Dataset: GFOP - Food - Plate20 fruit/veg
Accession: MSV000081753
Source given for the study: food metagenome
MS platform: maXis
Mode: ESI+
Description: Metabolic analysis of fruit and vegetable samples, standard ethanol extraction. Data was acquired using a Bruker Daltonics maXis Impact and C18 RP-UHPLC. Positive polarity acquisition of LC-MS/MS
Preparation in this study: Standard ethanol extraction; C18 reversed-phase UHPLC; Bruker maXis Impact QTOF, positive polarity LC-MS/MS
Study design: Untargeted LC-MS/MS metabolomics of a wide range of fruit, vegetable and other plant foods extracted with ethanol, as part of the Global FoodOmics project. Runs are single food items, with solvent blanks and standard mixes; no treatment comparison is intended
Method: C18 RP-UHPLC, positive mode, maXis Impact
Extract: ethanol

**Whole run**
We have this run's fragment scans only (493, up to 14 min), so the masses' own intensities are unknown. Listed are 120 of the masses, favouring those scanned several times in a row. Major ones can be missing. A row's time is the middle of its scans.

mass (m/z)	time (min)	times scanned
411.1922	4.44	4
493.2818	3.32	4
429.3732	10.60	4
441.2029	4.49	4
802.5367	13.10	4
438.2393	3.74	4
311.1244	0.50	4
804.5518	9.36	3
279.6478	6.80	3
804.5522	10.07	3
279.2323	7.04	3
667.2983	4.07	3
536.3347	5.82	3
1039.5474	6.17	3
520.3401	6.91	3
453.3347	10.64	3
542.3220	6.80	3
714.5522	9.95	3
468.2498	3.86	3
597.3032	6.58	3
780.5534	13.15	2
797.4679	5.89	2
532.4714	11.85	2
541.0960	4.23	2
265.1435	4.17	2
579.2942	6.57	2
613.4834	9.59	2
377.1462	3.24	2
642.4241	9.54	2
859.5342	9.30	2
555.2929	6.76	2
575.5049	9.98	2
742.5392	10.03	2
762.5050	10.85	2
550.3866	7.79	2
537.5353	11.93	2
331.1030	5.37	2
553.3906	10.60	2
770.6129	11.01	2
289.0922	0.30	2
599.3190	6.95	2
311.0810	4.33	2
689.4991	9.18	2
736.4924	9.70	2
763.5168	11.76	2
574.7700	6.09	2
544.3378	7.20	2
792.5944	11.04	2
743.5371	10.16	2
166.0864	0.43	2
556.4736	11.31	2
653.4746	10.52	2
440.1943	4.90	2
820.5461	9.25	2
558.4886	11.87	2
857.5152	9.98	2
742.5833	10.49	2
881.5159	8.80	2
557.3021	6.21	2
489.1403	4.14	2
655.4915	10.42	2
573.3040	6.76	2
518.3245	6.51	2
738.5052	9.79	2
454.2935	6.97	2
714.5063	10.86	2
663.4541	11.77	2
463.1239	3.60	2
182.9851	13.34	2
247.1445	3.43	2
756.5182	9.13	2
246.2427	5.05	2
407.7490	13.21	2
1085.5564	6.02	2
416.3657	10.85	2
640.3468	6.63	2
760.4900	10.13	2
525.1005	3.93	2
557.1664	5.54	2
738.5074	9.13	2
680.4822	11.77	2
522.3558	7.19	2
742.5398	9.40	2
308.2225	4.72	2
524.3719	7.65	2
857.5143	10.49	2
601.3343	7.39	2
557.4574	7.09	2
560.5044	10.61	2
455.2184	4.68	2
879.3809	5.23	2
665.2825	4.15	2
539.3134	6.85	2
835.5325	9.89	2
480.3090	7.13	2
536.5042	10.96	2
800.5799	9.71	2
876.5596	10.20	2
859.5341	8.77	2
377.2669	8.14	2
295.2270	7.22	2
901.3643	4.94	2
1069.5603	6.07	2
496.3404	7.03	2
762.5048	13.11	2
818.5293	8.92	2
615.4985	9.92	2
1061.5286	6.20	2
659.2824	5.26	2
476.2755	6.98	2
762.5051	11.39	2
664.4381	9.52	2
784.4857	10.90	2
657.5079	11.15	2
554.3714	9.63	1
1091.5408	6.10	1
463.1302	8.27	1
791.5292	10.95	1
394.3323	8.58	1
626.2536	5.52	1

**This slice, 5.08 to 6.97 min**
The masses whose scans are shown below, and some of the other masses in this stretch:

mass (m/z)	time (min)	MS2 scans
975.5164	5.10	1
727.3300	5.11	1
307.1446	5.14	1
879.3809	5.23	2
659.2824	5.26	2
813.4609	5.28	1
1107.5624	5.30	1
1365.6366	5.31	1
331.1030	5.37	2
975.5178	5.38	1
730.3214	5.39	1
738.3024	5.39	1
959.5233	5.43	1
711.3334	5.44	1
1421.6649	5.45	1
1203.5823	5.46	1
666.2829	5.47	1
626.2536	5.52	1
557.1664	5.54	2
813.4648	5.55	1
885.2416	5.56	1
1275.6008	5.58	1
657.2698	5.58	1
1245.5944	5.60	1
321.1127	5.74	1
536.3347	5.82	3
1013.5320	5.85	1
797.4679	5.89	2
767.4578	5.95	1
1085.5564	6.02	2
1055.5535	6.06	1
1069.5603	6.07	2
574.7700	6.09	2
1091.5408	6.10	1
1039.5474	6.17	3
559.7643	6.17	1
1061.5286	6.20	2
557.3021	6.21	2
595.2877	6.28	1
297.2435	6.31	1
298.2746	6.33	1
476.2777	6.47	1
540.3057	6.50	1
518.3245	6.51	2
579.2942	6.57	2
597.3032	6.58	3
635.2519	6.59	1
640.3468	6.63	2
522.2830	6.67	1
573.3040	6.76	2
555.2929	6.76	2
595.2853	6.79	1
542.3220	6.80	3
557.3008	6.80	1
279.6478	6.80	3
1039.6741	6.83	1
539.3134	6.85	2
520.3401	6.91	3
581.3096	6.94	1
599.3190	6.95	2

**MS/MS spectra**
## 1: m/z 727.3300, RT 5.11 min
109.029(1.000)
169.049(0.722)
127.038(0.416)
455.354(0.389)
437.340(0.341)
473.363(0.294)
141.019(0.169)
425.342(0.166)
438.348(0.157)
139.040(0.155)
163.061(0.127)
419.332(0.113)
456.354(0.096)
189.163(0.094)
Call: Small ions: 139.040 C7H7O3+, 109.029 C6H5O2+. No confident formula. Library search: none.

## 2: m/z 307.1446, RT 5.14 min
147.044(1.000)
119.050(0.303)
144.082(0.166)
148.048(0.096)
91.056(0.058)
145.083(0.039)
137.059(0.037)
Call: [M+H]+ of C19H18N2O2; best candidate, uncertain: O=C(C=Cc1ccc(O)cc1)NCCc1c[nH]c2ccccc12. Estimated probability 0.57. Class: Indoles and derivatives.
Peak formulas, by exact mass:
  119.050 = C8H7O+
  147.044 = C9H7O2+
Chance of each structure for C19H18N2O2 [M+H]+:
  O=C(C=Cc1ccc(O)cc1)NCCc1c[nH]c2ccccc12, p=57%
  O=C(C=Cc1ccc(O)cc1)NCCc1cc2ccccc2[nH]1, p=3%
  none of these, p=40%

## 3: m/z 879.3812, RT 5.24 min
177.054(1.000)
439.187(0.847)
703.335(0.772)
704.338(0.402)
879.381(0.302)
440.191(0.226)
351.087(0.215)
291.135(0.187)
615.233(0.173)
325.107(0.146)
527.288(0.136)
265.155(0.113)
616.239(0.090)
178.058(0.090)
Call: Ion formula probably C48H55N4O12+. Estimated probability 0.63.
Peak formulas, by exact mass:
  177.054 = C10H9O3+
  265.155 = C14H21N2O3+
  291.135 = C15H19N2O4+
  439.187 = C24H27N2O6+
  615.233 = C34H35N2O9+
  616.239 = C31H38NO12+
  879.381 = C48H55N4O12+ (precursor)

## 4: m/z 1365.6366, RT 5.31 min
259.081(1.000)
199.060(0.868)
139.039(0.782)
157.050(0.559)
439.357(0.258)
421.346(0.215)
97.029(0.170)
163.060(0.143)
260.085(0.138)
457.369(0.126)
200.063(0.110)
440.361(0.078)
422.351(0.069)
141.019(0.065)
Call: [M+H]+ of C64H100O31; a weak lead is CC(=O)OC1COC(OC2C(O)COC(OC3C(O)C(C)(C)CC4C5=CCC6C7(C)CCC(OC8OC(C(=O)O)C(O)C(O)C8OC8OC(CO)C(O)C(O)C8OC8OC(CO)C(O)C(O)C8O)C(C)(CO)C7CCC6(C)C5(C)CCC43C)C2O)C(OC(C)=O)C1OC(C)=O or something close to it. Estimated probability 0.51.
Peak formulas, by exact mass:
  97.029 = C5H5O2+
  139.039 = C7H7O3+
  141.019 = C6H5O4+
  157.050 = C7H9O4+
  163.060 = C6H11O5+
  199.060 = C9H11O5+
  259.081 = C11H15O7+
  421.346 = C30H45O+
  439.357 = C30H47O2+
  457.369 = C30H49O3+

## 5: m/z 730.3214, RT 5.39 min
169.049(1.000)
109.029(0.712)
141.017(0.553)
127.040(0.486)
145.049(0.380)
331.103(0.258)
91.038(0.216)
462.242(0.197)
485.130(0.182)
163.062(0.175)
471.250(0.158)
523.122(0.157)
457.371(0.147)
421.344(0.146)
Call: Small ions: 127.040 C6H7O3+, 109.029 C6H5O2+, 91.038 C3H7O3+. No confident formula. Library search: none.

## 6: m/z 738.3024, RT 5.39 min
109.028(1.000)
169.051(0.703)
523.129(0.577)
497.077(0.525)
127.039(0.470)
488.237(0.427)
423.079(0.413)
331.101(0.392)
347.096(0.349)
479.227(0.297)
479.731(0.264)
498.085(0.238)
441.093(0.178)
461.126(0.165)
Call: Small ions: 169.051 C9H5N4+. No confident formula. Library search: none.

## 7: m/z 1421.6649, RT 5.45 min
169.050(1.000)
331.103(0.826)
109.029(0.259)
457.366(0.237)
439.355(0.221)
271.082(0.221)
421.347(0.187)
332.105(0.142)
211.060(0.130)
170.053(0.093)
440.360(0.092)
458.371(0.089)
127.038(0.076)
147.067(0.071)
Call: Small ions: 147.067 C7H7N4+, 109.029 C6H5O2+. No confident formula. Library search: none.

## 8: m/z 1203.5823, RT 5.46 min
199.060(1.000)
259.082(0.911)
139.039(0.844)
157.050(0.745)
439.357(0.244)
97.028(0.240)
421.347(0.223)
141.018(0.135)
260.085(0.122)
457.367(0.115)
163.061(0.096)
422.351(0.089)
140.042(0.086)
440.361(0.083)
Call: [M+H]+ of C58H90O26; a weak lead is Soyasaponin Ae, CC(=O)OC1COC(OC2C(O)COC(OC3C(O)C(C)(C)CC4C5=CCC6C7(C)CCC(OC8OC(C(=O)O)C(O)C(O)C8OC8OC(CO)C(O)C(O)C8O)C(C)(CO)C7CCC6(C)C5(C)CCC43C)C2O)C(OC(C)=O)C1OC(C)=O or something close to it. Estimated probability 0.67.
Peak formulas, by exact mass:
  97.028 = C5H5O2+
  139.039 = C7H7O3+
  141.018 = C6H5O4+
  157.050 = C7H9O4+
  163.061 = C6H11O5+
  199.060 = C9H11O5+
  259.082 = C11H15O7+
  421.347 = C30H45O+
  439.357 = C30H47O2+
  457.367 = C30H49O3+

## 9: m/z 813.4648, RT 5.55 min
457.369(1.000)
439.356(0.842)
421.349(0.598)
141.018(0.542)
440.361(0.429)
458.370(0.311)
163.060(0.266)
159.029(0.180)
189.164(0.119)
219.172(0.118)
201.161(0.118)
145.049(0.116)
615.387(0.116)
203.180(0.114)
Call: [M+H]+ of C42H68O15; a weak lead is Kudzusaponin SA1, CC1(C)CC2C3=CCC4C5(C)CCC(OC6OC(C(=O)O)C(O)C(O)C6OC6OC(CO)C(O)C(O)C6O)C(C)(CO)C5CCC4(C)C3(C)CCC2(C)C(O)C1O or something close to it. Estimated probability 0.52.
Peak formulas, by exact mass:
  141.018 = C6H5O4+
  145.049 = C6H9O4+
  159.029 = C6H7O5+
  163.060 = C6H11O5+
  189.164 = C14H21+
  203.180 = C15H23+
  439.356 = C30H47O2+
  457.369 = C30H49O3+
  615.387 = C36H55O8+
Chance of each structure for C42H68O15 [M+H]+:
  Kudzusaponin SA1, CC1(C)CC2C3=CCC4C5(C)CCC(OC6OC(C(=O)O)C(O)C(O)C6OC6OC(CO)C(O)C(O)C6O)C(C)(CO)C5CCC4(C)C3(C)CCC2(C)C(O)C1O, p=35%
  CC1(CO)CCC2(CO)C(O)CC3(C)C(=CCC4C5(C)CCC(OC6OC(C(=O)O)C(O)C(OC7OC(CO)C(O)C(O)C7O)C6O)C(C)(C)C5CCC43C)C2C1, p=4%
  CC1(CO)CC(O)C2(C)CCC3(C)C(=CCC4C5(C)CCC(OC6OC(C(=O)O)C(O)C(O)C6OC6OC(CO)C(O)C(O)C6O)C(C)(CO)C5CCC43C)C2C1, p=4%
  none of these, p=57%

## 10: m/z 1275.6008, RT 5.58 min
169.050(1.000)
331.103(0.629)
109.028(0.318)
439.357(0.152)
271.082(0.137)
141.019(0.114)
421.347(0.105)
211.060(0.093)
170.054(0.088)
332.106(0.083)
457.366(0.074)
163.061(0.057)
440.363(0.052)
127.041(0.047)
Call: Likely Soyasaponin Af, CC(=O)OCC1OC(OC2C(O)COC(OC3C(O)C(C)(C)CC4C5=CCC6C7(C)CCC(OC8OC(C(=O)O)C(O)C(O)C8OC8OC(CO)C(O)C(O)C8O)C(C)(CO)C7CCC6(C)C5(C)CCC43C)C2O)C(OC(C)=O)C(OC(C)=O)C1OC(C)=O or a close isomer (C61H94O28, [M+H]+). Estimated probability 0.78.
Peak formulas, by exact mass:
  109.028 = C6H5O2+
  141.019 = C6H5O4+
  163.061 = C6H11O5+
  169.050 = C8H9O4+
  211.060 = C10H11O5+
  271.082 = C12H15O7+
  331.103 = C14H19O9+
  421.347 = C30H45O+
  439.357 = C30H47O2+
  457.366 = C30H49O3+

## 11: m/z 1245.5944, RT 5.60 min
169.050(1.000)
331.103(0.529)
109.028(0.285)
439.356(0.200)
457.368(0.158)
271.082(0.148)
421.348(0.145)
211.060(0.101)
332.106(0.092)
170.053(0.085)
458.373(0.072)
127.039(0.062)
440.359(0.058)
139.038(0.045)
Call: [M+H]+ of C60H92O27; a weak lead is Soyasaponin Ah, CC(=O)OCC1OC(OC2C(O)COC(OC3C(O)C(C)(C)CC4C5=CCC6C7(C)CCC(OC8OC(C(=O)O)C(O)C(O)C8OC8OCC(O)C(O)C8O)C(C)(CO)C7CCC6(C)C5(C)CCC43C)C2O)C(OC(C)=O)C(OC(C)=O)C1OC(C)=O or something close to it. Estimated probability 0.69. Class: Prenol lipids.
Peak formulas, by exact mass:
  109.028 = C6H5O2+
  127.039 = C6H7O3+
  139.038 = C7H7O3+
  169.050 = C8H9O4+
  211.060 = C10H11O5+
  271.082 = C12H15O7+
  331.103 = C14H19O9+
  421.348 = C30H45O+
  439.356 = C30H47O2+
  457.368 = C30H49O3+

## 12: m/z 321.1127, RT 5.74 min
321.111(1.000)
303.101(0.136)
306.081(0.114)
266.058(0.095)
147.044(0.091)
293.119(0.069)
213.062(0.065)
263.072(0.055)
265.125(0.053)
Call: Ion formula probably C20H17O4+.

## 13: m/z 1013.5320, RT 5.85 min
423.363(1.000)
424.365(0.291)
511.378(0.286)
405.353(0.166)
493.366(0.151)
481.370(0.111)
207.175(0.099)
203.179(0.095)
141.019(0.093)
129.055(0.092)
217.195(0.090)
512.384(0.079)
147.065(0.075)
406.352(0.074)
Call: C51H81O20+; most likely C51H80O20 as [M+H]+. No structure assigned. Estimated probability 0.80. Class: Prenol lipids.
Peak formulas, by exact mass:
  129.055 = C6H9O3+
  147.065 = C6H11O4+
  203.179 = C15H23+
  207.175 = C14H23O+
  217.195 = C16H25+
  405.353 = C30H45+
  423.363 = C30H47O+
  481.370 = C32H49O3+
  493.366 = C33H49O3+
  511.378 = C33H51O4+
Chance of each structure for C51H80O20 [M+H]+:
  CC1OC(OC2C(OC3C(OC4CCC5(C)C(CCC6(C)C5CC=C5C7CC(C)(C)CC(OC=CC(=O)O)C7(C)CCC56C)C4(C)CO)OC(C(=O)O)C(O)C3O)OC(CO)C(O)C2O)C(O)C(O)C1O, p=45%
  none of these, p=55%

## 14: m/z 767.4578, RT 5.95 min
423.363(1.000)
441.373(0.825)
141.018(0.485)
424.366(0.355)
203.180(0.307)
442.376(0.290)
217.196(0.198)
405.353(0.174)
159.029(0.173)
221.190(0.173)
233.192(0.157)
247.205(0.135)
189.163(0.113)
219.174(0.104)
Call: Likely Soyasaponin IV, CC1(C)CC(O)C2(C)CCC3(C)C(=CCC4C5(C)CCC(OC6OC(C(=O)O)C(O)C(O)C6OC6OCC(O)C(O)C6O)C(C)(CO)C5CCC43C)C2C1 or a close isomer (C41H66O13, [M+H]+). Estimated probability 0.85.
Peak formulas, by exact mass:
  141.018 = C6H5O4+
  159.029 = C6H7O5+
  189.163 = C14H21+
  203.180 = C15H23+
  217.196 = C16H25+
  219.174 = C15H23O+
  221.190 = C15H25O+
  247.205 = C17H27O+
  405.353 = C30H45+
  423.363 = C30H47O+
  441.373 = C30H49O2+
Chance of each structure for C41H66O13 [M+H]+:
  Soyasaponin IV, CC1(C)CC(O)C2(C)CCC3(C)C(=CCC4C5(C)CCC(OC6OC(C(=O)O)C(O)C(O)C6OC6OCC(O)C(O)C6O)C(C)(CO)C5CCC43C)C2C1, p=31%
  CC1(C)CC(O)C2(C)CCC3(C)C(=CCC4C5(C)CCC(OC6OC(C(=O)O)C(O)C(O)C6OC6OC(CO)C(O)C6O)C(C)(CO)C5CCC43C)C2C1, p=5%
  none of these, p=64%

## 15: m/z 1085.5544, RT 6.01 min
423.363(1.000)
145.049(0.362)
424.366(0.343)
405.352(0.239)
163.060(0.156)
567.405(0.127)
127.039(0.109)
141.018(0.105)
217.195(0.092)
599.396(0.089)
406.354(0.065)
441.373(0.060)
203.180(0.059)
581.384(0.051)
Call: Likely CC1=C(O)C(=O)CC(OC2CC(C)(C)CC3C4=CCC5C6(C)CCC(OC7OC(C(=O)O)C(O)C(O)C7OC7OC(CO)C(O)C(O)C7OC7OC(CO)C(O)C(O)C7O)C(C)(CO)C6CCC5(C)C4(C)CCC23C)O1 or a close isomer (C54H84O22, [M+H]+). Estimated probability 0.70.
Peak formulas, by exact mass:
  127.039 = C6H7O3+
  141.018 = C6H5O4+
  145.049 = C6H9O4+
  163.060 = C6H11O5+
  203.180 = C15H23+
  217.195 = C16H25+
  405.352 = C30H45+
  423.363 = C30H47O+
  441.373 = C30H49O2+
  599.396 = C36H55O7+

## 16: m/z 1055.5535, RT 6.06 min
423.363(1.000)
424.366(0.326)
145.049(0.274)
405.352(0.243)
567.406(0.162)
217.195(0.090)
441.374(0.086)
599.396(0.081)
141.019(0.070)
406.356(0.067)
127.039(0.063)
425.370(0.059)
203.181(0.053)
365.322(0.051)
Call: Small ions: 141.019 C6H5O4+, 127.039 C6H7O3+. No confident formula. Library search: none.

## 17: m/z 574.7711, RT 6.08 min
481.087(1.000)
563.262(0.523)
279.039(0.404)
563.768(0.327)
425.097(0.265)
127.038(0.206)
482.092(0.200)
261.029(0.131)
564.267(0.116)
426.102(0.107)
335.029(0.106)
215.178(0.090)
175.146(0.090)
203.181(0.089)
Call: No confident formula. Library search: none.

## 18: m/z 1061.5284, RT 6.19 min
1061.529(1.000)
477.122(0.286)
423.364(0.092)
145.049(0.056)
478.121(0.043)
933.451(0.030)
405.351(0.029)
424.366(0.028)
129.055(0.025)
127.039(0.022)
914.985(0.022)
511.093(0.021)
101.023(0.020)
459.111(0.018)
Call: [M+Na]+ of C53H82O20; a weak lead is 3-Rha(1-2)Ara(1-2)GluA-22-DDMP Soyasaponenol B (NMR), CC1=C(O)C(=O)CC(OC2CC(C)(C)CC3C4=CCC5C6(C)CCC(OC7OC(C(=O)O)C(O)C(O)C7OC7OCC(O)C(O)C7OC7OC(C)C(O)C(O)C7O)C(C)(CO)C6CCC5(C)C4(C)CCC23C)O1 or something close to it. Estimated probability 0.56.
Peak formulas, by exact mass:
  101.023 = C4H5O3+
  127.039 = C6H7O3+
  129.055 = C6H9O3+
  145.049 = C6H9O4+
  405.351 = C30H45+
  478.121 = C33H18O4+•
  933.451 = C48H69O18+
  1061.529 = C53H82NaO20+ (precursor)
Chance of each structure for C53H82O20 [M+Na]+:
  3-Rha(1-2)Ara(1-2)GluA-22-DDMP Soyasaponenol B (NMR), CC1=C(O)C(=O)CC(OC2CC(C)(C)CC3C4=CCC5C6(C)CCC(OC7OC(C(=O)O)C(O)C(O)C7OC7OCC(O)C(O)C7OC7OC(C)C(O)C(O)C7O)C(C)(CO)C6CCC5(C)C4(C)CCC23C)O1, p=40%
  none of these, p=60%

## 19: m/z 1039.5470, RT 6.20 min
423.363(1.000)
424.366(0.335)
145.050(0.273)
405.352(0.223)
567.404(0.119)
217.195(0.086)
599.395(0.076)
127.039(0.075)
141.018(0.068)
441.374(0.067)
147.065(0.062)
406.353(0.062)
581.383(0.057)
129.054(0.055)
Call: Appears at about the same time as scan 18, and together they fit one molecule, C53H82O20, as [M+Na]+ there and [M+H]+ here. Likely 3-Rha(1-2)Ara(1-2)GluA-22-DDMP Soyasaponenol B (NMR), CC1=C(O)C(=O)CC(OC2CC(C)(C)CC3C4=CCC5C6(C)CCC(OC7OC(C(=O)O)C(O)C(O)C7OC7OCC(O)C(O)C7OC7OC(C)C(O)C(O)C7O)C(C)(CO)C6CCC5(C)C4(C)CCC23C)O1 or a close isomer (C53H82O20, [M+H]+). Estimated probability 0.80.
Peak formulas, by exact mass:
  127.039 = C6H7O3+
  129.054 = C6H9O3+
  141.018 = C6H5O4+
  145.050 = C6H9O4+
  147.065 = C6H11O4+
  217.195 = C16H25+
  405.352 = C30H45+
  423.363 = C30H47O+
  441.374 = C30H49O2+
  581.383 = C36H53O6+
  599.395 = C36H55O7+

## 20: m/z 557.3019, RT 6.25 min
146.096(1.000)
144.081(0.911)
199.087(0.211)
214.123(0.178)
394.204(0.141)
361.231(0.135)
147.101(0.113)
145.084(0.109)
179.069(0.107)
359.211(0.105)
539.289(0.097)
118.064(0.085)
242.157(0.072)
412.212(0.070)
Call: C34H41N2O5+; most likely C34H40N2O5 as [M+H]+. No structure assigned. Estimated probability 0.81.
Peak formulas, by exact mass:
  144.081 = C10H10N+
  146.096 = C10H12N+
  179.069 = C10H11O3+
  199.087 = C12H11N2O+
  214.123 = C14H16NO+
  359.211 = C24H27N2O+
  394.204 = C27H26N2O+•
  412.212 = C24H30NO5+
  539.289 = C34H39N2O4+
Chance of each structure for C34H40N2O5 [M+H]+:
  Chaetoglobosin K, CCC1C2C(C(C)c3c[nH]c4ccccc34)N=C(O)C23C(=O)C=CC(=O)C(O)C(C)=CC(C)CC=CC3C2OC12C, p=20%
  CCC1C2C(C(C)c3c[nH]c4ccccc34)NC(=O)C23C(=O)CC2C(=O)C(O)=C(C)C2C(C)CC=CC3C2OC12C, p=13%
  CCC1C(C)=C(O)C2C=CCC(C)C=C(C)C(O)C(=O)C=CC(=O)C23C(=O)NC(C(C)c2c[nH]c4ccccc24)C13, p=11%
  none of these, p=56%

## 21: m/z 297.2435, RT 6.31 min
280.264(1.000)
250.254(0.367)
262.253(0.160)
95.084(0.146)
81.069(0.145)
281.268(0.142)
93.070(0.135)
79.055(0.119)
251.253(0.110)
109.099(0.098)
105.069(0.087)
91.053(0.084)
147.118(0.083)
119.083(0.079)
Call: Small ions: 93.070 C7H9+. No confident formula. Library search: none.

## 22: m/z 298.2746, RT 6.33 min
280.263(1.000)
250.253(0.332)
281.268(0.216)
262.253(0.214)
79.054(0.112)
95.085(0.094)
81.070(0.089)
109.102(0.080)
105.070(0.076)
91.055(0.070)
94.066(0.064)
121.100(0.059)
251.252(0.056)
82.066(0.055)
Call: C18H36NO2+; most likely C18H35NO2 as [M+H]+. No structure assigned. Estimated probability 0.98.
Peak formulas, by exact mass:
  79.054 = C6H7+
  81.070 = C6H9+
  82.066 = C5H8N+
  91.055 = C7H7+
  94.066 = C6H8N+
  95.085 = C7H11+
  105.070 = C8H9+
  250.253 = C17H32N+
  262.253 = C18H32N+
  280.263 = C18H34NO+

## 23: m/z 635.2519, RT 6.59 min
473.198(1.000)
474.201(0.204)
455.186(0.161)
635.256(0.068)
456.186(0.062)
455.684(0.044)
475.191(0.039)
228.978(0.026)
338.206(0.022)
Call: Losses from the precursor: C6H10O5 to 473.198, C6H12O6 to 455.186. No confident formula. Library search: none.

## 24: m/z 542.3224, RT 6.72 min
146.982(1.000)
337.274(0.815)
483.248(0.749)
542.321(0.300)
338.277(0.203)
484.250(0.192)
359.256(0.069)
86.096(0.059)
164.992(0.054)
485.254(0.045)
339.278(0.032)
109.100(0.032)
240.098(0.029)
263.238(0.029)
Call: C26H50NNaO7P+; most likely C26H50NO7P as [M+Na]+. No structure assigned. Estimated probability 1.00.
Peak formulas, by exact mass:
  86.096 = C5H12N+
  146.982 = C2H5NaO4P+
  164.992 = C2H7NaO5P+
  337.274 = C21H37O3+
  359.256 = C21H36NaO3+
  483.248 = C23H41NaO7P+
  542.321 = C26H50NNaO7P+ (precursor)

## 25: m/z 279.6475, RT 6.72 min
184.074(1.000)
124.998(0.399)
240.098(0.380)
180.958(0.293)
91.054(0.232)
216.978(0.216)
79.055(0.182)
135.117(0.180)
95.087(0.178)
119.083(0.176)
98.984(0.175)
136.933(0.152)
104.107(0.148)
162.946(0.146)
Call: Small ions: 79.055 C6H7+. No confident formula. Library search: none.

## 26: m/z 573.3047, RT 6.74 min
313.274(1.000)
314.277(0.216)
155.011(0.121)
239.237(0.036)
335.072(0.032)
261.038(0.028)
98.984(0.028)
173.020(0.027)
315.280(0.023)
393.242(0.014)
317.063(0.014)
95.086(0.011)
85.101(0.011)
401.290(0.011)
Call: Likely the lipid LPI 16:0 (C25H49O12P, [M+H]+). Estimated probability 0.90.
Peak formulas, by exact mass:
  155.011 = C3H8O5P+
  313.274 = C19H37O3+

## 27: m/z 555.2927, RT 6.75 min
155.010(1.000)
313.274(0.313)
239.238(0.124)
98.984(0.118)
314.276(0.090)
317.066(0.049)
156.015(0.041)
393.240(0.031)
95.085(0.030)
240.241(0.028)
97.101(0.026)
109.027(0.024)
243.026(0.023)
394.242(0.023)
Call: Likely the lipid LPI 16:0 (C25H49O12P, [M+H-H2O]+). Estimated probability 0.81.
Peak formulas, by exact mass:
  98.984 = H4O4P+
  155.010 = C3H8O5P+
  239.238 = C16H31O+
  313.274 = C19H37O3+

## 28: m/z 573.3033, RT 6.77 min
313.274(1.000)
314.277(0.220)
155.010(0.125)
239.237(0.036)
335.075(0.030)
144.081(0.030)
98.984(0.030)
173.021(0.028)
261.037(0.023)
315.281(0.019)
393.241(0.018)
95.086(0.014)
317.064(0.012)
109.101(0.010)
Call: Likely the lipid LPI 16:0 (C25H49O12P, [M+H]+). Estimated probability 0.90.
Peak formulas, by exact mass:
  155.010 = C3H8O5P+
  313.274 = C19H37O3+

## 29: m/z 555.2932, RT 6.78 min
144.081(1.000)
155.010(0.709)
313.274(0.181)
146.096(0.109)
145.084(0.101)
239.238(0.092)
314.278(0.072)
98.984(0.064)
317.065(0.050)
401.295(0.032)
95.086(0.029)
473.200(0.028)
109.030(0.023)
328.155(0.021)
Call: Ion formula probably C25H48O11P+. This scan alone may not settle the call. Some main peaks are unassigned, so the spectrum may be mixed.

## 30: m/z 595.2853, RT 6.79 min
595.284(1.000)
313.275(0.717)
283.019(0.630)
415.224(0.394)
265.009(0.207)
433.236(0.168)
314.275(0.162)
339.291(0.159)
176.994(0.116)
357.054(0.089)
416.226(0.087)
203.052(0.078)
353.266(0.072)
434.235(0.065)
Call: Elutes with scan 26, and the two masses fit one molecule, C25H49O12P, as [M+H]+ there and [M+Na]+ here. Likely the lipid LPI 16:0 (C25H49O12P, [M+Na]+). Estimated probability 0.82.
Peak formulas, by exact mass:
  203.052 = C6H12NaO6+
  265.009 = C6H11NaO8P+
  283.019 = C6H13NaO9P+
  313.275 = C19H37O3+
  353.266 = C19H38NaO4+
  357.054 = C9H19NaO11P+
  433.236 = C21H38O7P+
  595.284 = C25H49NaO12P+ (precursor)

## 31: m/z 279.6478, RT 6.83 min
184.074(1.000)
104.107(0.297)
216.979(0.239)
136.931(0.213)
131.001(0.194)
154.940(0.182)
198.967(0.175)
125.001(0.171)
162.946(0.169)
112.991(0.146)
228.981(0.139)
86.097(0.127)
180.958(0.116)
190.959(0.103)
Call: No confident formula. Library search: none.

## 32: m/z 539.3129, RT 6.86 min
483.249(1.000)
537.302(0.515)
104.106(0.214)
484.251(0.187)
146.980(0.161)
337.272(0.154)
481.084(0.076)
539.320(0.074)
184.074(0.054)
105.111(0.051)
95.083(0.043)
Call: Losses from the precursor: C4H8 to 483.249. Small ions: 104.106 C5H14NO+. Often a marker: 104.106 (choline); isomers are possible. No confident formula. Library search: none.

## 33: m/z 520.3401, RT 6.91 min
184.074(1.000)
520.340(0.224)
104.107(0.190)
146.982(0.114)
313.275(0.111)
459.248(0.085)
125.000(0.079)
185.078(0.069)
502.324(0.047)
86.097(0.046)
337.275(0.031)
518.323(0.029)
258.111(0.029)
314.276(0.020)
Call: Tentatively the lipid LPC 18:2 (C26H50NO7P, [M+H]+). Estimated probability 0.54.
Peak formulas, by exact mass:
  86.097 = C5H12N+
  104.107 = C5H14NO+
  125.000 = C2H6O4P+
  184.074 = C5H15NO4P+
  313.275 = C19H37O3+
  520.340 = C26H51NO7P+ (precursor)

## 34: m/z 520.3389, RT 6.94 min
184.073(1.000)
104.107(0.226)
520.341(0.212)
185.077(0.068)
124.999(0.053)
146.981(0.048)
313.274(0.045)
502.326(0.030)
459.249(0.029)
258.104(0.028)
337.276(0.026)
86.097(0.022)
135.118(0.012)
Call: C26H51NO7P+; most likely C26H50NO7P as [M+H]+. No structure assigned. Estimated probability 0.97.
Peak formulas, by exact mass:
  104.107 = C5H14NO+
  124.999 = C2H6O4P+
  184.073 = C5H15NO4P+
  313.274 = C19H37O3+
  520.341 = C26H51NO7P+ (precursor)

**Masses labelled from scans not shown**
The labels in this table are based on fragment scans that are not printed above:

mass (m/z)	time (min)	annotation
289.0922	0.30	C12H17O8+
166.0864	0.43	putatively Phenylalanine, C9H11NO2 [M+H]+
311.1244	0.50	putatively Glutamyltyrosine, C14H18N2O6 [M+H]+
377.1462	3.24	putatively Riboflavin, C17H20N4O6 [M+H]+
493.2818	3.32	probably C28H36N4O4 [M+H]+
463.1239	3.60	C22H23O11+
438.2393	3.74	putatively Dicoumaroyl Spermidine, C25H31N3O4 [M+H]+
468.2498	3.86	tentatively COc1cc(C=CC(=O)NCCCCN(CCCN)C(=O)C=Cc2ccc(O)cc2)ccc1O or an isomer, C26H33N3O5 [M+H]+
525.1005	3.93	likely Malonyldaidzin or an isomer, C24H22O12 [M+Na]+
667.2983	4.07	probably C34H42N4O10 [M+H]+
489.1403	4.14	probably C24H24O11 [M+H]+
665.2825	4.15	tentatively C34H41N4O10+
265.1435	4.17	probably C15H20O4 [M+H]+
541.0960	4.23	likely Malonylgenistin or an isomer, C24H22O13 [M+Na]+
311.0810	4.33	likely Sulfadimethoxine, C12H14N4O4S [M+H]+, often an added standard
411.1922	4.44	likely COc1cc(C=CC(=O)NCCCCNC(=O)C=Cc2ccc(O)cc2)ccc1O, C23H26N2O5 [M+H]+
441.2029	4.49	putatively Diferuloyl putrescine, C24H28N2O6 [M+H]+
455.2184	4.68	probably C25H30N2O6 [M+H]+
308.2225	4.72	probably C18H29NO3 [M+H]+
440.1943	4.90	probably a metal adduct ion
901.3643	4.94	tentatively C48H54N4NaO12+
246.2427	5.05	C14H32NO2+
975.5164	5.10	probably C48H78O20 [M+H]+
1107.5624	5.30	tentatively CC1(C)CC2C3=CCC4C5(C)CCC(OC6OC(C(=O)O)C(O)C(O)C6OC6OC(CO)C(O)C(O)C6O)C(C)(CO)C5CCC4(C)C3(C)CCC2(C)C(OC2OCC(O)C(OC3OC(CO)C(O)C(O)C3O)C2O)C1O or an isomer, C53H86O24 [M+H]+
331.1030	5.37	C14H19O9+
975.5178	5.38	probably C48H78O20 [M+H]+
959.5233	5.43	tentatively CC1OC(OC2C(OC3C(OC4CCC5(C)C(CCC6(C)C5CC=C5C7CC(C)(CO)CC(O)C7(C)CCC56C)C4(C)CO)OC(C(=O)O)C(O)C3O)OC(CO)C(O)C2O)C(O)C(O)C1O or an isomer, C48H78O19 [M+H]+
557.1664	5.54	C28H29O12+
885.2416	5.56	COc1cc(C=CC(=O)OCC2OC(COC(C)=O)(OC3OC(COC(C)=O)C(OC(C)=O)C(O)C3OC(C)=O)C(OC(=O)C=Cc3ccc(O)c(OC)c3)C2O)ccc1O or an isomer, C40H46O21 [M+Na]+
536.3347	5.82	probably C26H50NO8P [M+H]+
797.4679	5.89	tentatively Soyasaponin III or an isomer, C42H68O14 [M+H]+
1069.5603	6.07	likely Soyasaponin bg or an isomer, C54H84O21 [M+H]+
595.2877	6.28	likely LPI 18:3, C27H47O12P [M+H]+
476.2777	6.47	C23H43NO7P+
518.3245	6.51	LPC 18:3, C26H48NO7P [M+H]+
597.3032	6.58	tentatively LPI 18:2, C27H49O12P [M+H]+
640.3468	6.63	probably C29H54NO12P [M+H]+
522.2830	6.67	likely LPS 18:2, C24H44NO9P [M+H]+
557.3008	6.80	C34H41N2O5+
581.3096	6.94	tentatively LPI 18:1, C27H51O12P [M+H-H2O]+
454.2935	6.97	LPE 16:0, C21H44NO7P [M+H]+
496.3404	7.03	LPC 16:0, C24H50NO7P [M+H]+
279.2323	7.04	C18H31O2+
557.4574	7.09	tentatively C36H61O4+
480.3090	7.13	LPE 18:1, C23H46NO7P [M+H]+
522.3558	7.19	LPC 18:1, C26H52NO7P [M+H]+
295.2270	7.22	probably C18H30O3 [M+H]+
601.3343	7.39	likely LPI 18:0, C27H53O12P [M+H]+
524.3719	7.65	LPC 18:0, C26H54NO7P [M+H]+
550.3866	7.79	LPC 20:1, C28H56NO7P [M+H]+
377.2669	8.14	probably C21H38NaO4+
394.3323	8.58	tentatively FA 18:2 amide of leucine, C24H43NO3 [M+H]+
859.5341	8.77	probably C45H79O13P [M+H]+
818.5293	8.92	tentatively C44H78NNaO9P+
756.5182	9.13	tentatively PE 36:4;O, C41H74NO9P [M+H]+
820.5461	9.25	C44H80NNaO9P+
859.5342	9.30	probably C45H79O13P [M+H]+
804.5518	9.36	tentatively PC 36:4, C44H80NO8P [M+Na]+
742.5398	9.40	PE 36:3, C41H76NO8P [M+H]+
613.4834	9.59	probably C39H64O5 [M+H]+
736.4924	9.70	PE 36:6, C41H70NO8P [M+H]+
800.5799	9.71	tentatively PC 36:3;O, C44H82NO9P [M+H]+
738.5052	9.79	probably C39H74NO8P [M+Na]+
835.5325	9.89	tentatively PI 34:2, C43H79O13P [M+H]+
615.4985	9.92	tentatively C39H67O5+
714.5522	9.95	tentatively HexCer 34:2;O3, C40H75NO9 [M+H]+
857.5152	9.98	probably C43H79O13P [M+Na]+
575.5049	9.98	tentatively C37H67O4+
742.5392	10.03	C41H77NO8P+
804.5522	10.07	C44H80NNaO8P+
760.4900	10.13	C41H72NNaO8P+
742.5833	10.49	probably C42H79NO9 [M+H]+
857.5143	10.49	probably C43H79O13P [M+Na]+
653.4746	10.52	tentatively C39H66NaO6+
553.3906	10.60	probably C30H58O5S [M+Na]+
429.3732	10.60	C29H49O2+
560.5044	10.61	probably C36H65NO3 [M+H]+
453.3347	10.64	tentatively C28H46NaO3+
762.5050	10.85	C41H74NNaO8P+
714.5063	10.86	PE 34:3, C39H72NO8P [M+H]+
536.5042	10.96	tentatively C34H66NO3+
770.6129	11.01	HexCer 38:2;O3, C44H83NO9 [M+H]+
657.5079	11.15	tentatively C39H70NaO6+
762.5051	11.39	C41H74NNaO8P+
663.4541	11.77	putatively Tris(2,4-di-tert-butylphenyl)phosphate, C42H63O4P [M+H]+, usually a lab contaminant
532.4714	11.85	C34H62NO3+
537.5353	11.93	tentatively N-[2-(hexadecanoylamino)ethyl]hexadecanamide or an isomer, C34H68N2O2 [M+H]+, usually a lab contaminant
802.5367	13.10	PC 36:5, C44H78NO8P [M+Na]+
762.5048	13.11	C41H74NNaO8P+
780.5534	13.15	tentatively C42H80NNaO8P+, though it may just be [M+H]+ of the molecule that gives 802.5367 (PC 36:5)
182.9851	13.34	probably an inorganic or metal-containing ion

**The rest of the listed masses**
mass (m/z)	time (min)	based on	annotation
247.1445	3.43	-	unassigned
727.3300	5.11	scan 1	unassigned
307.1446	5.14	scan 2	tentatively O=C(C=Cc1ccc(O)cc1)NCCc1c[nH]c2ccccc12, C19H18N2O2 [M+H]+
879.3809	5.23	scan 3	tentatively C48H55N4O12+
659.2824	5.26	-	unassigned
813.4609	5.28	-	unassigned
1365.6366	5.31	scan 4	tentatively CC(=O)OC1COC(OC2C(O)COC(OC3C(O)C(C)(C)CC4C5=CCC6C7(C)CCC(OC8OC(C(=O)O)C(O)C(O)C8OC8OC(CO)C(O)C(O)C8OC8OC(CO)C(O)C(O)C8O)C(C)(CO)C7CCC6(C)C5(C)CCC43C)C2O)C(OC(C)=O)C1OC(C)=O or an isomer, C64H100O31 [M+H]+
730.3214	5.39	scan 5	unassigned
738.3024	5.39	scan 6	unassigned
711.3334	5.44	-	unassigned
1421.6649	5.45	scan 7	unassigned
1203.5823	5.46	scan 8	tentatively Soyasaponin Ae or an isomer, C58H90O26 [M+H]+
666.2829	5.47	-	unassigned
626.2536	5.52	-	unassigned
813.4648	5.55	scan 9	tentatively Kudzusaponin SA1 or an isomer, C42H68O15 [M+H]+
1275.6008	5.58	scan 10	likely Soyasaponin Af or an isomer, C61H94O28 [M+H]+
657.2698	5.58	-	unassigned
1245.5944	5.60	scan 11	tentatively Soyasaponin Ah or an isomer, C60H92O27 [M+H]+
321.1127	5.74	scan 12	tentatively C20H17O4+
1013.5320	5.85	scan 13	probably C51H80O20 [M+H]+
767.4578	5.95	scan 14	likely Soyasaponin IV or an isomer, C41H66O13 [M+H]+
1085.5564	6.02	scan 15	likely CC1=C(O)C(=O)CC(OC2CC(C)(C)CC3C4=CCC5C6(C)CCC(OC7OC(C(=O)O)C(O)C(O)C7OC7OC(CO)C(O)C(O)C7OC7OC(CO)C(O)C(O)C7O)C(C)(CO)C6CCC5(C)C4(C)CCC23C)O1 or an isomer, C54H84O22 [M+H]+
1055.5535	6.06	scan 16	unassigned
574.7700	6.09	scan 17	unassigned
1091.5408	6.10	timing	probably [M+Na]+ of the molecule that gives 1069.5603 (likely Soyasaponin bg or an isomer)
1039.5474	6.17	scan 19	likely 3-Rha(1-2)Ara(1-2)GluA-22-DDMP Soyasaponenol B (NMR) or an isomer, C53H82O20 [M+H]+
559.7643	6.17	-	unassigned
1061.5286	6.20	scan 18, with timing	probably [M+Na]+ of the molecule that gives 1039.5474 (C53H82O20)
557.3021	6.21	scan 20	probably C34H40N2O5 [M+H]+
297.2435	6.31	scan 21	unassigned
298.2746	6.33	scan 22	probably C18H35NO2 [M+H]+
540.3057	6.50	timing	probably [M+Na]+ of the molecule that gives 518.3245 (LPC 18:3)
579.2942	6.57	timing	probably [M+H-H2O]+ of the molecule that gives 597.3032 (tentatively LPI 18:2)
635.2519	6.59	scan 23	unassigned
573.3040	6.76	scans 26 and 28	likely LPI 16:0, C25H49O12P [M+H]+
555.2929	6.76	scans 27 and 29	likely LPI 16:0, C25H49O12P [M+H-H2O]+
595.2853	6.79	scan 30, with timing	probably [M+Na]+ of the molecule that gives 573.3040 (likely LPI 16:0)
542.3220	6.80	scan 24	probably C26H50NO7P [M+Na]+
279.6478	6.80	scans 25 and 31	unassigned
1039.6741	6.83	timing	probably [2M+H]+ of the molecule that gives 520.3401 (tentatively LPC 18:2)
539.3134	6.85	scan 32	unassigned
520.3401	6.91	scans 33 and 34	tentatively LPC 18:2, C26H50NO7P [M+H]+
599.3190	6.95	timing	probably [M+H]+ of the molecule that gives 581.3096 (tentatively LPI 18:1)
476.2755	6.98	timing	probably [M+Na]+ of the molecule that gives 454.2935 (LPE 16:0)
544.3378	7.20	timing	probably [M+Na]+ of the molecule that gives 522.3558 (LPC 18:1)
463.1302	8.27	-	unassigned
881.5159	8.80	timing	probably [M+Na]+ of the molecule that gives 859.5341 (C45H79O13P)
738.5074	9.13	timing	probably [M+H-H2O]+ of the molecule that gives 756.5182 (tentatively PE 36:4;O)
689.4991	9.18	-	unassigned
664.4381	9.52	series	probably an ethoxylated polymer, one of a series with steps of C2H4O
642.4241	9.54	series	probably an ethoxylated polymer, one of a series with steps of C2H4O
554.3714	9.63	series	probably an ethoxylated polymer, one of a series with steps of C2H4O
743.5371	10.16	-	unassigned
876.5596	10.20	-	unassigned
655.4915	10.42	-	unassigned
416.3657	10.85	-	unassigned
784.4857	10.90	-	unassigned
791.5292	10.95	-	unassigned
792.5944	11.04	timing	probably [M+Na]+ of the molecule that gives 770.6129 (HexCer 38:2;O3)
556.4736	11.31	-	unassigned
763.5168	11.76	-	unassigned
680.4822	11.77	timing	probably [M+NH4]+ of the molecule that gives 663.4541 (putatively Tris(2,4-di-tert-butylphenyl)phosphate), usually a lab contaminant
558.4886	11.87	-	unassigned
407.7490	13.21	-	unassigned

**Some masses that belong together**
- At 6.07 min, 2 masses probably come from one molecule, likely Soyasaponin bg or an isomer (C54H84O21): 1069.5603 [M+H]+ and 1091.5408 [M+Na]+.
- At 6.17 min, 2 masses probably come from one molecule, likely 3-Rha(1-2)Ara(1-2)GluA-22-DDMP Soyasaponenol B (NMR) or an isomer (C53H82O20): 1039.5474 [M+H]+ and 1061.5286 [M+Na]+.
- At 6.51 min, 2 masses probably come from one molecule, LPC 18:3 (C26H48NO7P): 518.3245 [M+H]+ and 540.3057 [M+Na]+.
- At 6.58 min, 2 masses probably come from one molecule, tentatively LPI 18:2 (C27H49O12P): 597.3032 [M+H]+ and 579.2942 [M+H-H2O]+.
- At 6.76 min, 2 masses probably come from one molecule, likely LPI 16:0 (C25H49O12P): 573.3040 [M+H]+ and 595.2853 [M+Na]+.
- At 6.91 min, 2 masses probably come from one molecule, tentatively LPC 18:2 (C26H50NO7P): 520.3401 [M+H]+ and 1039.6741 [2M+H]+.
- At 6.94 min, 2 masses probably come from one molecule, tentatively LPI 18:1 (C27H51O12P): 581.3096 [M+H-H2O]+ and 599.3190 [M+H]+.
- At 6.97 min, 2 masses probably come from one molecule, LPE 16:0 (C21H44NO7P): 454.2935 [M+H]+ and 476.2755 [M+Na]+.
- At 7.19 min, 2 masses probably come from one molecule, LPC 18:1 (C26H52NO7P): 522.3558 [M+H]+ and 544.3378 [M+Na]+.
- At 8.77 min, 2 masses probably come from one molecule, C45H79O13P: 859.5341 [M+H]+ and 881.5159 [M+Na]+.
- At 9.13 min, 2 masses probably come from one molecule, tentatively PE 36:4;O (C41H74NO9P): 756.5182 [M+H]+ and 738.5074 [M+H-H2O]+.
- At 11.01 min, 2 masses probably come from one molecule, HexCer 38:2;O3 (C44H83NO9): 770.6129 [M+H]+ and 792.5944 [M+Na]+.
- At 11.77 min, 2 masses probably come from one molecule, putatively Tris(2,4-di-tert-butylphenyl)phosphate (C42H63O4P), usually a lab contaminant: 663.4541 [M+H]+ and 680.4822 [M+NH4]+.